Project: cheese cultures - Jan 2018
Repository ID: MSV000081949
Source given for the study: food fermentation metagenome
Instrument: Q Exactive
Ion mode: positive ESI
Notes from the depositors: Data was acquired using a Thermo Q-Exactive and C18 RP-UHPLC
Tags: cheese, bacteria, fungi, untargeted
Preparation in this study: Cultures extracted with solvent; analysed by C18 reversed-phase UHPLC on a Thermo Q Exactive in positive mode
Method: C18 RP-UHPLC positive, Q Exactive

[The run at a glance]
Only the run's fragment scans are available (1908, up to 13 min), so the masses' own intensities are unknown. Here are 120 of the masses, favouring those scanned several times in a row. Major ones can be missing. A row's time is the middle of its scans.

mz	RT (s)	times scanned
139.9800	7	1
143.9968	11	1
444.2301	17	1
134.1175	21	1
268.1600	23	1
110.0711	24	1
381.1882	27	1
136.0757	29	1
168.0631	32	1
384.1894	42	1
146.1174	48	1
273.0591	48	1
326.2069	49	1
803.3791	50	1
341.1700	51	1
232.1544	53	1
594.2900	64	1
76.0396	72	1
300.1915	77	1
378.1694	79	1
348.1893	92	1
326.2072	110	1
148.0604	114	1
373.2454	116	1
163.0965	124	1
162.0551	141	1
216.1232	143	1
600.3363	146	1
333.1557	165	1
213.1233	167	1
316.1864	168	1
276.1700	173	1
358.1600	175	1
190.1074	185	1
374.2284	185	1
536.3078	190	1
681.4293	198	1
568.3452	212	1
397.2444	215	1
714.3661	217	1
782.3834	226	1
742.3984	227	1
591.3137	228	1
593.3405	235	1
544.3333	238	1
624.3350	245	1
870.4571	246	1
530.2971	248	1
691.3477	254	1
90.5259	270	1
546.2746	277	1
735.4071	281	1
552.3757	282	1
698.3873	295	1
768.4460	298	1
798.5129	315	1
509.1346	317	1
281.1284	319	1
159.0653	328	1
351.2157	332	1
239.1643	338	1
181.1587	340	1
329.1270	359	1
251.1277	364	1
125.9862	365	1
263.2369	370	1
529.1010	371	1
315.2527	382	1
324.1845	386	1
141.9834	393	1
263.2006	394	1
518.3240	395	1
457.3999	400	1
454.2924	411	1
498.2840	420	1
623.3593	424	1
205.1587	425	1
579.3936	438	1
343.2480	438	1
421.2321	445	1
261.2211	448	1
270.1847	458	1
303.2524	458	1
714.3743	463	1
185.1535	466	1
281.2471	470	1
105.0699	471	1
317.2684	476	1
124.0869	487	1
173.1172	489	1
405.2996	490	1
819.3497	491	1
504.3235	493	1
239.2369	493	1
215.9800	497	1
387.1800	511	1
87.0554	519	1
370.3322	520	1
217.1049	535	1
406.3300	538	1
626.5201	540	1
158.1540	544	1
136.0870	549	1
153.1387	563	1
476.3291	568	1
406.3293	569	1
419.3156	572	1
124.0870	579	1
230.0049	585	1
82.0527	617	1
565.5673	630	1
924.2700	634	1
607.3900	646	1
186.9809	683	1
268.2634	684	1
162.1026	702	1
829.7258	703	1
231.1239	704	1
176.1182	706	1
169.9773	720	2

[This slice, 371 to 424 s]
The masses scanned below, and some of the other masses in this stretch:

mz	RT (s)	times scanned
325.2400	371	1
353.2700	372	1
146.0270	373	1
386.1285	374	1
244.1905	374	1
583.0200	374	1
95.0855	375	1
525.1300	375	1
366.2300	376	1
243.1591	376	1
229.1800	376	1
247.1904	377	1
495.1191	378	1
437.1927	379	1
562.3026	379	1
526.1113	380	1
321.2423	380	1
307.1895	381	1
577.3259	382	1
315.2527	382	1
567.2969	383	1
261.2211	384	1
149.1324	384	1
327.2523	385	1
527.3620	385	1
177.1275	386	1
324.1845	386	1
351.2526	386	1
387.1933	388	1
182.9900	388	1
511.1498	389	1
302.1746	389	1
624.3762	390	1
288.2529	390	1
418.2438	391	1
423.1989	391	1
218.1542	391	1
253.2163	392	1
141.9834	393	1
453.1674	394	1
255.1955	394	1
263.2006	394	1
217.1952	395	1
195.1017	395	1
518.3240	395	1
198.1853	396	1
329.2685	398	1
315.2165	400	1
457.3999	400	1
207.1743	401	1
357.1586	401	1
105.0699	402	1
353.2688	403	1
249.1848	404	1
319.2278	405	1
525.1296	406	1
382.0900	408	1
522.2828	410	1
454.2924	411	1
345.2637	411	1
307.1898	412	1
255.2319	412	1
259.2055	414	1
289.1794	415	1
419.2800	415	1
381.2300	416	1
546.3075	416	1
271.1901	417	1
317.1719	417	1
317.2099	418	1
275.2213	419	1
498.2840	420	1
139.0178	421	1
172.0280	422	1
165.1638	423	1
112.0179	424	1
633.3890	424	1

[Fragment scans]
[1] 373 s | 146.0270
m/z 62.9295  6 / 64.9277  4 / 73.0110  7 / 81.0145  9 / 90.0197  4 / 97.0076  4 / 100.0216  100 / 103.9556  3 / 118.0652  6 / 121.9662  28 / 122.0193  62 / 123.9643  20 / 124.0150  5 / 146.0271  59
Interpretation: C5H8NO2S+; most likely C5H7NO2S as [M+H]+. No structure assigned.

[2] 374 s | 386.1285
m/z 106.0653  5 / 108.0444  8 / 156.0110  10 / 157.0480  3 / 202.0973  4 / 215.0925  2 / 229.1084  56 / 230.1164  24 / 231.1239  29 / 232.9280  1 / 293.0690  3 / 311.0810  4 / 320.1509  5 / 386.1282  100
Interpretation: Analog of Sulfapyrazole (Cc1cc(NS(=O)(=O)c2ccc(N)cc2)n(-c2ccccc2)n1); mass difference +57.0215, +C2H3NO. That gives C18H19N5O3S ([M+H]+). The scaffold is a hypothesis.
Peaks:
106.0653 = C7H8N+
108.0444 = C6H6NO+
156.0110 = C6H6NO2S+
202.0973 = C11H12N3O+
215.0925 = C11H11N4O+
229.1084 = C12H13N4O+
230.1164 = C12H14N4O+•
231.1239 = C12H15N4O+
386.1282 = precursor

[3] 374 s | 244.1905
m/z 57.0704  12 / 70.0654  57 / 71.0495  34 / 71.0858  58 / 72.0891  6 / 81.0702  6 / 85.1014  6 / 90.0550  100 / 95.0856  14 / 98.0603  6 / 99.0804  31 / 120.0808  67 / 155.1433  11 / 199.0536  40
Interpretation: C13H26NO3+; most likely C13H25NO3 as [M+H]+. No structure assigned. Class: Carboxylic acids and derivatives.
Peaks:
57.0704 = C4H9+
70.0654 = C4H8N+
71.0495 = C4H7O+
71.0858 = C5H11+
81.0702 = C6H9+
85.1014 = C6H13+
90.0550 = C3H8NO2+
95.0856 = C7H11+
98.0603 = C5H8NO+
99.0804 = C6H11O+
120.0808 = C8H10N+
155.1433 = C10H19O+

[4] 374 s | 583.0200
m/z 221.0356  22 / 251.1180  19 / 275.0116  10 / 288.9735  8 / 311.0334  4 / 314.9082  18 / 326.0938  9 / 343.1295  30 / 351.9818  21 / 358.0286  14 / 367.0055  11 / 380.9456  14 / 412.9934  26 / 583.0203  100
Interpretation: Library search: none. No formula scored well.

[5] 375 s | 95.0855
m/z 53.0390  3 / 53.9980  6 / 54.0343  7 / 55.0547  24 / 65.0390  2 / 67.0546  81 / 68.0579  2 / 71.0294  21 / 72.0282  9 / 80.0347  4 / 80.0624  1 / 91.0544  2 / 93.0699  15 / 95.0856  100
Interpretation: Composition C7H11+; not identified further. May be an in-source fragment.
Peaks:
55.0547 = C4H7+
67.0546 = C5H7+
95.0856 = precursor

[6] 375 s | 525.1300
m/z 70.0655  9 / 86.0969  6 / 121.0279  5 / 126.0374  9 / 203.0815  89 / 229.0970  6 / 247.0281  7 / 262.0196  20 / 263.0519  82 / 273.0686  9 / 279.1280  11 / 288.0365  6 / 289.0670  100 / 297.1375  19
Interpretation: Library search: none. No formula scored well. Small ions: 86.0969 C5H12N+, 70.0655 C4H8N+.

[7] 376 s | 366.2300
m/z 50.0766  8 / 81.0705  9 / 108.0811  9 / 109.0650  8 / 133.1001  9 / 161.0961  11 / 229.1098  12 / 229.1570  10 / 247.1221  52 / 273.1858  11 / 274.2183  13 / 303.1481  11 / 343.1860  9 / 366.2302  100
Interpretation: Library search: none. No formula scored well. Small ions: 109.0650 C7H9O+, 108.0811 C7H10N+, 81.0705 C6H9+.

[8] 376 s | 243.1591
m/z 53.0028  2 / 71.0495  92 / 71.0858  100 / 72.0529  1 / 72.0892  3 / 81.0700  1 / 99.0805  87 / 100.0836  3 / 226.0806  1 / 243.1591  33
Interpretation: Composition C13H23O4+; not identified further.
Peaks:
71.0495 = C4H7O+
71.0858 = C5H11+
99.0805 = C6H11O+
243.1591 = precursor
Chance of each structure for C13H24O5 [M+H-H2O]+:
(3-butanoyloxy-2-hydroxypropyl) hexanoate, CCCCCC(=O)OCC(O)COC(=O)CCC (0.12)
(1-butanoyloxy-3-hydroxypropan-2-yl) hexanoate, CCCCCC(=O)OC(CO)COC(=O)CCC (in silico) (0.04)
other (0.84)

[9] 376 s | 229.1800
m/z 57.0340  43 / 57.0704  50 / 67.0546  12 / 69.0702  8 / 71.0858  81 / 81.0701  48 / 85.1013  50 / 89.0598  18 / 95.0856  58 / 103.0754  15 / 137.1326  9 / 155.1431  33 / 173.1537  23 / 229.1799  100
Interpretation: Composition C13H25O3+; not identified further. Class: Glycerolipids.
Peaks:
57.0340 = C3H5O+
57.0704 = C4H9+
67.0546 = C5H7+
69.0702 = C5H9+
71.0858 = C5H11+
81.0701 = C6H9+
85.1013 = C6H13+
95.0856 = C7H11+
103.0754 = C5H11O2+
137.1326 = C10H17+
155.1431 = C10H19O+
173.1537 = C10H21O2+
229.1799 = precursor

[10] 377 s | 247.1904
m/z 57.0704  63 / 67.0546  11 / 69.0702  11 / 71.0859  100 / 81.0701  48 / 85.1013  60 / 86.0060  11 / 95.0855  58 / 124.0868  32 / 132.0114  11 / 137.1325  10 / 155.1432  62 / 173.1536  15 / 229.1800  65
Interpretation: Likely the lipid MG 10:0 (C13H26O4, [M+H]+).
Peaks:
57.0704 = C4H9+
67.0546 = C5H7+
69.0702 = C5H9+
71.0859 = C5H11+
81.0701 = C6H9+
85.1013 = C6H13+
95.0855 = C7H11+
137.1325 = C10H17+
155.1432 = C10H19O+
173.1536 = C10H21O2+
229.1800 = C13H25O3+

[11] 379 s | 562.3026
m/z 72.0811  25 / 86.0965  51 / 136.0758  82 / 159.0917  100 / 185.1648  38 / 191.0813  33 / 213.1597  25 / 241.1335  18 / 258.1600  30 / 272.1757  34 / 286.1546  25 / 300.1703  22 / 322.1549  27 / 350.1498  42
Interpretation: C31H40N5O5+; most likely C31H39N5O5 as [M+H]+. No structure assigned. Class: Carboxylic acids and derivatives.
Peaks:
72.0811 = C4H10N+
86.0965 = C5H12N+
136.0758 = C8H10NO+
159.0917 = C10H11N2+
185.1648 = C10H21N2O+
191.0813 = C10H11N2O2+
213.1597 = C11H21N2O2+
241.1335 = C15H17N2O+
258.1600 = C15H20N3O+
272.1757 = C16H22N3O+
286.1546 = C16H20N3O2+
300.1703 = C17H22N3O2+
322.1549 = C19H20N3O2+
350.1498 = C20H20N3O3+

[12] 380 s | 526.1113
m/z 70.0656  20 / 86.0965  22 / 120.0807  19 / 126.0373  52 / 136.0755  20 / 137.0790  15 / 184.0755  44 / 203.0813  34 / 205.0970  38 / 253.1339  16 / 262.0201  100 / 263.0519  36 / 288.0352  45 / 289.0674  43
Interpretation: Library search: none. No formula scored well. Small ions: 136.0755 C8H10NO+, 120.0807 C8H10N+, 86.0965 C5H12N+, 70.0656 C4H8N+. Often a marker: 136.0755 (tyrosine immonium), 120.0807 (phenylalanine immonium), 70.0656 (proline immonium); isomers are possible.

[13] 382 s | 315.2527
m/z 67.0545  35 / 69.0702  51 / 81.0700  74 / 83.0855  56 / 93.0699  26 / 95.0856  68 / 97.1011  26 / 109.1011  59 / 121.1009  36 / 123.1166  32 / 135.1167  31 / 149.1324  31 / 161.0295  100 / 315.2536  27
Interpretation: C18H35O4+; most likely C18H34O4 as [M+H]+. No structure assigned.
Peaks:
67.0545 = C5H7+
69.0702 = C5H9+
81.0700 = C6H9+
83.0855 = C6H11+
93.0699 = C7H9+
95.0856 = C7H11+
97.1011 = C7H13+
109.1011 = C8H13+
121.1009 = C9H13+
123.1166 = C9H15+
135.1167 = C10H15+
149.1324 = C11H17+
315.2536 = precursor

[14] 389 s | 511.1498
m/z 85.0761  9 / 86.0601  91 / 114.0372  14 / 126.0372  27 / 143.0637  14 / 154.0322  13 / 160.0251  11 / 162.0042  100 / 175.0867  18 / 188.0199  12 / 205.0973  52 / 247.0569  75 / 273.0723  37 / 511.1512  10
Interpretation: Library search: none. No formula scored well. Small ions: 86.0601 C4H8NO+, 85.0761 C4H9N2+.

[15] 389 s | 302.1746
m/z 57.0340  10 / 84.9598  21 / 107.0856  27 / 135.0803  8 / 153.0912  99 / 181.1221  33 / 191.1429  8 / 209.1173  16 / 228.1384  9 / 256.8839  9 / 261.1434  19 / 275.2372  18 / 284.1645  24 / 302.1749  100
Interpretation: Level 4: C18H23NO3 | [M+H]+.
Peaks:
57.0340 = C3H5O+
107.0856 = C8H11+
135.0803 = C9H11O+
153.0912 = C9H13O2+
181.1221 = C11H17O2+
191.1429 = C13H19O+
209.1173 = C12H17O3+
228.1384 = C15H18NO+
284.1645 = C18H22NO2+
302.1749 = precursor

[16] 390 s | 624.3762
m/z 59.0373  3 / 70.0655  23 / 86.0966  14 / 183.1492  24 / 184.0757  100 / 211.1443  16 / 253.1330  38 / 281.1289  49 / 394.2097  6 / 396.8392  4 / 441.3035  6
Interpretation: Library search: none. No formula scored well. Small ions: 86.0966 C5H12N+, 70.0655 C4H8N+. Often a marker: 70.0655 (proline immonium); isomers are possible.

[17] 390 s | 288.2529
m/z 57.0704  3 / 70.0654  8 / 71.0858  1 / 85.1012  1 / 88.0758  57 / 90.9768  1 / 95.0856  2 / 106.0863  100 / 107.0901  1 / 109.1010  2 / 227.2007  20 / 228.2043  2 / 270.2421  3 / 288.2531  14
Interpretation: Neutral formula C16H33NO3 ([M+H]+); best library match Lauryl diethanolamide, SMILES CCCCCCCCCCCC(=O)N(CCO)CCO. Branching and double-bond position are not determined by this spectrum. Belongs to Fatty Acyls.
Peaks:
57.0704 = C4H9+
70.0654 = C4H8N+
71.0858 = C5H11+
85.1012 = C6H13+
88.0758 = C4H10NO+
95.0856 = C7H11+
106.0863 = C4H12NO2+
109.1010 = C8H13+
227.2007 = C14H27O2+
270.2421 = C16H32NO2+
288.2531 = precursor

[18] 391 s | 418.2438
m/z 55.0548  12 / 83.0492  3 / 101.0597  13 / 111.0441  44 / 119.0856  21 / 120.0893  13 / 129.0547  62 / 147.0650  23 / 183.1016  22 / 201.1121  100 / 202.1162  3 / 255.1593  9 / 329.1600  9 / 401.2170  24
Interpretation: [M+NH4]+ of C20H32O8. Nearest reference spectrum (AA-BD)2 cylic, C1CCC(=O)OCCCCOC(=O)CCCCC(=O)OCCCCOC(=O)C1; the fit is partial, so an isomer is as likely.
Peaks:
55.0548 = C4H7+
83.0492 = C5H7O+
101.0597 = C5H9O2+
111.0441 = C6H7O2+
129.0547 = C6H9O3+
147.0650 = C6H11O4+
183.1016 = C10H15O3+
201.1121 = C10H17O4+
255.1593 = C14H23O4+
401.2170 = C20H33O8+

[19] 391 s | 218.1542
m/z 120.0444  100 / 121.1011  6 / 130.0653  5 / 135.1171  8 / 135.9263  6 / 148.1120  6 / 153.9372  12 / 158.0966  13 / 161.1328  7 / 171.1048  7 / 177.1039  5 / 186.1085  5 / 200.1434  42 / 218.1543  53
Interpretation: Composition C14H20NO+; not identified further.
Peaks:
120.0444 = C7H6NO+
121.1011 = C9H13+
130.0653 = C9H8N+
135.1171 = C10H15+
148.1120 = C10H14N+
158.0966 = C11H12N+
161.1328 = C12H17+
200.1434 = C14H18N+
218.1543 = precursor

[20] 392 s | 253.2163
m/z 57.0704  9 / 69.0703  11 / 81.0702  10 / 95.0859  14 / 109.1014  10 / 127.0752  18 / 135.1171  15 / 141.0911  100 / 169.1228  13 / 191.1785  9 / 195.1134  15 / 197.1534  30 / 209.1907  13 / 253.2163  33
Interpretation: Composition C16H29O2+; not identified further.
Peaks:
57.0704 = C4H9+
69.0703 = C5H9+
81.0702 = C6H9+
95.0859 = C7H11+
109.1014 = C8H13+
127.0752 = C7H11O2+
135.1171 = C10H15+
141.0911 = C8H13O2+
169.1228 = C10H17O2+
191.1785 = C14H23+
197.1534 = C12H21O2+
209.1907 = C14H25O+
253.2163 = precursor

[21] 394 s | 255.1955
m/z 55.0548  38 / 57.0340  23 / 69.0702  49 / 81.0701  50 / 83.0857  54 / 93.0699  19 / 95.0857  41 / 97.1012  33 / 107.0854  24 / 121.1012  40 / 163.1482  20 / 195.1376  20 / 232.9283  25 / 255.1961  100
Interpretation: [M+H-H2O]+ of C15H28O4; a weak lead is 14-methoxy-14-oxotetradecanoic acid, COC(=O)CCCCCCCCCCCCC(=O)O or something close to it.
Peaks:
55.0548 = C4H7+
57.0340 = C3H5O+
69.0702 = C5H9+
81.0701 = C6H9+
83.0857 = C6H11+
93.0699 = C7H9+
95.0857 = C7H11+
97.1012 = C7H13+
107.0854 = C8H11+
121.1012 = C9H13+
163.1482 = C12H19+
195.1376 = C12H19O2+
255.1961 = precursor
Chance of each structure for C15H28O4 [M+H-H2O]+:
14-methoxy-14-oxotetradecanoic acid, COC(=O)CCCCCCCCCCCCC(=O)O (0.37)
other (0.63)

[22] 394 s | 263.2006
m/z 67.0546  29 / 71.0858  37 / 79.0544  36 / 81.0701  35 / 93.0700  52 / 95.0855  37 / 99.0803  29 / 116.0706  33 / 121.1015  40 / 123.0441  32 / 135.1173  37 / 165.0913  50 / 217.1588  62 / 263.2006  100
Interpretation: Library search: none. No formula scored well. Neutral losses: C2H6O to 217.1588. Small ions: 165.0913 C10H13O2+, 135.1173 C10H15+, 123.0441 C7H7O2+, 121.1015 C9H13+, 99.0803 C6H11O+, 95.0855 C7H11+, 93.0700 C7H9+, 81.0701 C6H9+, 79.0544 C6H7+, 71.0858 C5H11+, 67.0546 C5H7+.

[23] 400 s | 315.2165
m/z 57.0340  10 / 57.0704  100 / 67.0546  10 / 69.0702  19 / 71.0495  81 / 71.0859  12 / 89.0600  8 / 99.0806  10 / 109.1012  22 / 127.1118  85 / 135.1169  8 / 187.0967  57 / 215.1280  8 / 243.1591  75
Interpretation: Best ion formula, uncertain: C17H31O5+.
Peaks:
57.0340 = C3H5O+
57.0704 = C4H9+
67.0546 = C5H7+
69.0702 = C5H9+
71.0495 = C4H7O+
71.0859 = C5H11+
99.0806 = C6H11O+
109.1012 = C8H13+
127.1118 = C8H15O+
135.1169 = C10H15+
187.0967 = C9H15O4+
215.1280 = C11H19O4+
243.1591 = C13H23O4+

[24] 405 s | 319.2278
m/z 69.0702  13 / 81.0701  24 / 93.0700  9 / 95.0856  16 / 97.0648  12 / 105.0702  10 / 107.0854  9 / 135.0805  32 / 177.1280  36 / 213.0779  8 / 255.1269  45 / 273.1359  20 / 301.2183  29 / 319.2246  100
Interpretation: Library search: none. No formula scored well. Neutral losses: H2O to 301.2183. Small ions: 135.0805 C9H11O+, 107.0854 C8H11+, 105.0702 C8H9+, 97.0648 C6H9O+, 95.0856 C7H11+, 93.0700 C7H9+, 81.0701 C6H9+, 69.0702 C5H9+.

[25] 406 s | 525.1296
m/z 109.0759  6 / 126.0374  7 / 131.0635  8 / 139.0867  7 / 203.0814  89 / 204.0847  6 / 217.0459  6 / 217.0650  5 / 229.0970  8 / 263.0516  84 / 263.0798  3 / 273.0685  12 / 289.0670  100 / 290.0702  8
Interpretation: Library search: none. No formula scored well. Small ions: 139.0867 C7H11N2O+, 109.0759 C6H9N2+.

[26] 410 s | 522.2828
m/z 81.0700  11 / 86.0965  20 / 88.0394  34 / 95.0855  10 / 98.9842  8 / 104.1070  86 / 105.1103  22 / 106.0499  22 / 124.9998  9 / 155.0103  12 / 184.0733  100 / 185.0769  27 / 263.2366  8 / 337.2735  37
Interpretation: A weak lead: LPS 18:2, C24H44NO9P, [M+H]+.
Peaks:
81.0700 = C6H9+
86.0965 = C5H12N+
88.0394 = C3H6NO2+
95.0855 = C7H11+
98.9842 = H4O4P+
104.1070 = C5H14NO+
106.0499 = C3H8NO3+
124.9998 = C2H6O4P+
155.0103 = C3H8O5P+
184.0733 = C5H15NO4P+
263.2366 = C18H31O+
337.2735 = C21H37O3+

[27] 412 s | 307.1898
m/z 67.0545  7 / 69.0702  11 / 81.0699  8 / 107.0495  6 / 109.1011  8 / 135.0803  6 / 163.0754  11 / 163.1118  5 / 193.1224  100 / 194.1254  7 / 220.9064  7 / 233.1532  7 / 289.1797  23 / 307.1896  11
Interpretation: Best ion formula, uncertain: C18H27O4+.
Peaks:
67.0545 = C5H7+
69.0702 = C5H9+
81.0699 = C6H9+
107.0495 = C7H7O+
109.1011 = C8H13+
135.0803 = C9H11O+
163.0754 = C10H11O2+
163.1118 = C11H15O+
193.1224 = C12H17O2+
233.1532 = C15H21O2+
289.1797 = C18H25O3+
307.1896 = precursor

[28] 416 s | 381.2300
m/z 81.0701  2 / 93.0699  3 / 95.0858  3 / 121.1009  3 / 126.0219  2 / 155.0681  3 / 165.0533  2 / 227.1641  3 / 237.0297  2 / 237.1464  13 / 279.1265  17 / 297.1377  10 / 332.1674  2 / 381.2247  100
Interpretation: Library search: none. No formula scored well. Small ions: 121.1009 C9H13+, 95.0858 C7H11+, 93.0699 C7H9+, 81.0701 C6H9+.

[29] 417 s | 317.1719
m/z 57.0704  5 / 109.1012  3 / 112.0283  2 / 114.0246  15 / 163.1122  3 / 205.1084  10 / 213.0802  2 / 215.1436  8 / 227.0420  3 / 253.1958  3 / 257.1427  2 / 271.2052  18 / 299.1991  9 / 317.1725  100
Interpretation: Best ion formula, uncertain: C17H26NaO4+. This scan alone may not settle the call.

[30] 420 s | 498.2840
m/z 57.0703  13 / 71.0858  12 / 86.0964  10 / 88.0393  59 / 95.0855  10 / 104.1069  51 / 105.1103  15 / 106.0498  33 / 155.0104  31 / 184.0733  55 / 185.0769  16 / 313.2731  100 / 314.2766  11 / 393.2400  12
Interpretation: A weak lead: LPS 16:0, C22H44NO9P, [M+H]+.
Peaks:
57.0703 = C4H9+
71.0858 = C5H11+
86.0964 = C5H12N+
88.0393 = C3H6NO2+
95.0855 = C7H11+
104.1069 = C5H14NO+
106.0498 = C3H8NO3+
155.0104 = C3H8O5P+
184.0733 = C5H15NO4P+
313.2731 = C19H37O3+
393.2400 = C19H38O6P+

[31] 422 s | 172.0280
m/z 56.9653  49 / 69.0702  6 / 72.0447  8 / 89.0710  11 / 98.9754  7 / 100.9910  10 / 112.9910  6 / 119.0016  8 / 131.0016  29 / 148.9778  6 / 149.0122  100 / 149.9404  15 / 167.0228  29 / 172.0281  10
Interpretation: Probably not a sample metabolite as such: calcium adduct ion, CaC6H9N2Na+.

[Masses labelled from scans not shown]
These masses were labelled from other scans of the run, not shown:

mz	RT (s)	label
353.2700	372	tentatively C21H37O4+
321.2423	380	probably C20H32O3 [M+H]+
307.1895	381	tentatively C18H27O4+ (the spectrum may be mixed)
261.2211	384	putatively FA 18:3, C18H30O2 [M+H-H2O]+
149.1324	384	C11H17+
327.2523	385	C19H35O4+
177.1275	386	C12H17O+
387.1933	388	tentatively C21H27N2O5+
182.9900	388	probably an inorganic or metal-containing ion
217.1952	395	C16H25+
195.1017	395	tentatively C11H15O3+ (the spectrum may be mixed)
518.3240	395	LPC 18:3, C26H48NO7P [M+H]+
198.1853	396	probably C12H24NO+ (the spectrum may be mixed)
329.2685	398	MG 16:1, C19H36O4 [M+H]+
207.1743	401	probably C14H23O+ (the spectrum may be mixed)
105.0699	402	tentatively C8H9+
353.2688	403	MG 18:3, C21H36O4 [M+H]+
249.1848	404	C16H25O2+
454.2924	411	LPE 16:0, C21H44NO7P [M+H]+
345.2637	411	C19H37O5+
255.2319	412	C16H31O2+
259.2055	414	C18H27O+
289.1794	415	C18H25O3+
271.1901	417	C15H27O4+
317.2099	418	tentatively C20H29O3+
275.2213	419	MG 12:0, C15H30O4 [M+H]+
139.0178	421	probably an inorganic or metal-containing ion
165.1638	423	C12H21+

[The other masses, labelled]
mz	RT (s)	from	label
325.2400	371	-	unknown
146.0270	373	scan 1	probably C5H7NO2S [M+H]+
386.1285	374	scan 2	probably C18H19N5O3S [M+H]+
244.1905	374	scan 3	probably C13H25NO3 [M+H]+
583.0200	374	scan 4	unknown
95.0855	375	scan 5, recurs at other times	C7H11+ (perhaps background, or a peak's tail)
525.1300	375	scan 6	unknown
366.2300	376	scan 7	unknown
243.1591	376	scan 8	C13H23O4+
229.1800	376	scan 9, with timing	probably [M+H-H2O]+ of the molecule that gives 247.1904 (likely MG 10:0)
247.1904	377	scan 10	likely MG 10:0, C13H26O4 [M+H]+
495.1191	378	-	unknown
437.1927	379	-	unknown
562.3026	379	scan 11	probably C31H39N5O5 [M+H]+
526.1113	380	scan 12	unknown
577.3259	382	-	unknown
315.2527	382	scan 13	probably C18H34O4 [M+H]+
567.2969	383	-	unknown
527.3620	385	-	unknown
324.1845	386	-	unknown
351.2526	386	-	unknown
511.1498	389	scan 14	unknown
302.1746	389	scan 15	probably C18H23NO3 [M+H]+
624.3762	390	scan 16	unknown
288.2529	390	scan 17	putatively Lauryl diethanolamide or an isomer, C16H33NO3 [M+H]+, usually a lab contaminant
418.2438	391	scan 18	tentatively (AA-BD)2 cylic or an isomer, C20H32O8 [M+NH4]+, usually a lab contaminant
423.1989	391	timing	probably [M+Na]+ of the molecule that gives 418.2438 (tentatively (AA-BD)2 cylic or an isomer), usually a lab contaminant
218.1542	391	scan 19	C14H20NO+
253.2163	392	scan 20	C16H29O2+
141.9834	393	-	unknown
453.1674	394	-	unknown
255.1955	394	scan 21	tentatively 14-methoxy-14-oxotetradecanoic acid or an isomer, C15H28O4 [M+H-H2O]+
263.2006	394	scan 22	unknown
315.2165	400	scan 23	tentatively C17H31O5+
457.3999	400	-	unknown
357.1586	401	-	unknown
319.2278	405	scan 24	unknown
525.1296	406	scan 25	unknown
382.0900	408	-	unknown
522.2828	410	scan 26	tentatively LPS 18:2, C24H44NO9P [M+H]+
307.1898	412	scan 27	tentatively C18H27O4+
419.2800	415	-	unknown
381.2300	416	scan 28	unknown
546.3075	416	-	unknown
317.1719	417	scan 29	tentatively C17H26NaO4+
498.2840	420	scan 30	tentatively LPS 16:0, C22H44NO9P [M+H]+
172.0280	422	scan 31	probably a calcium adduct ion
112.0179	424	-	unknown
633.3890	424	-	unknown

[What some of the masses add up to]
- At 377 s, 2 masses probably come from one molecule, likely MG 10:0 (C13H26O4): 247.1904 [M+H]+ and 229.1800 [M+H-H2O]+.
- At 391 s, 2 masses probably come from one molecule, tentatively (AA-BD)2 cylic or an isomer (C20H32O8), usually a lab contaminant: 418.2438 [M+NH4]+ and 423.1989 [M+Na]+.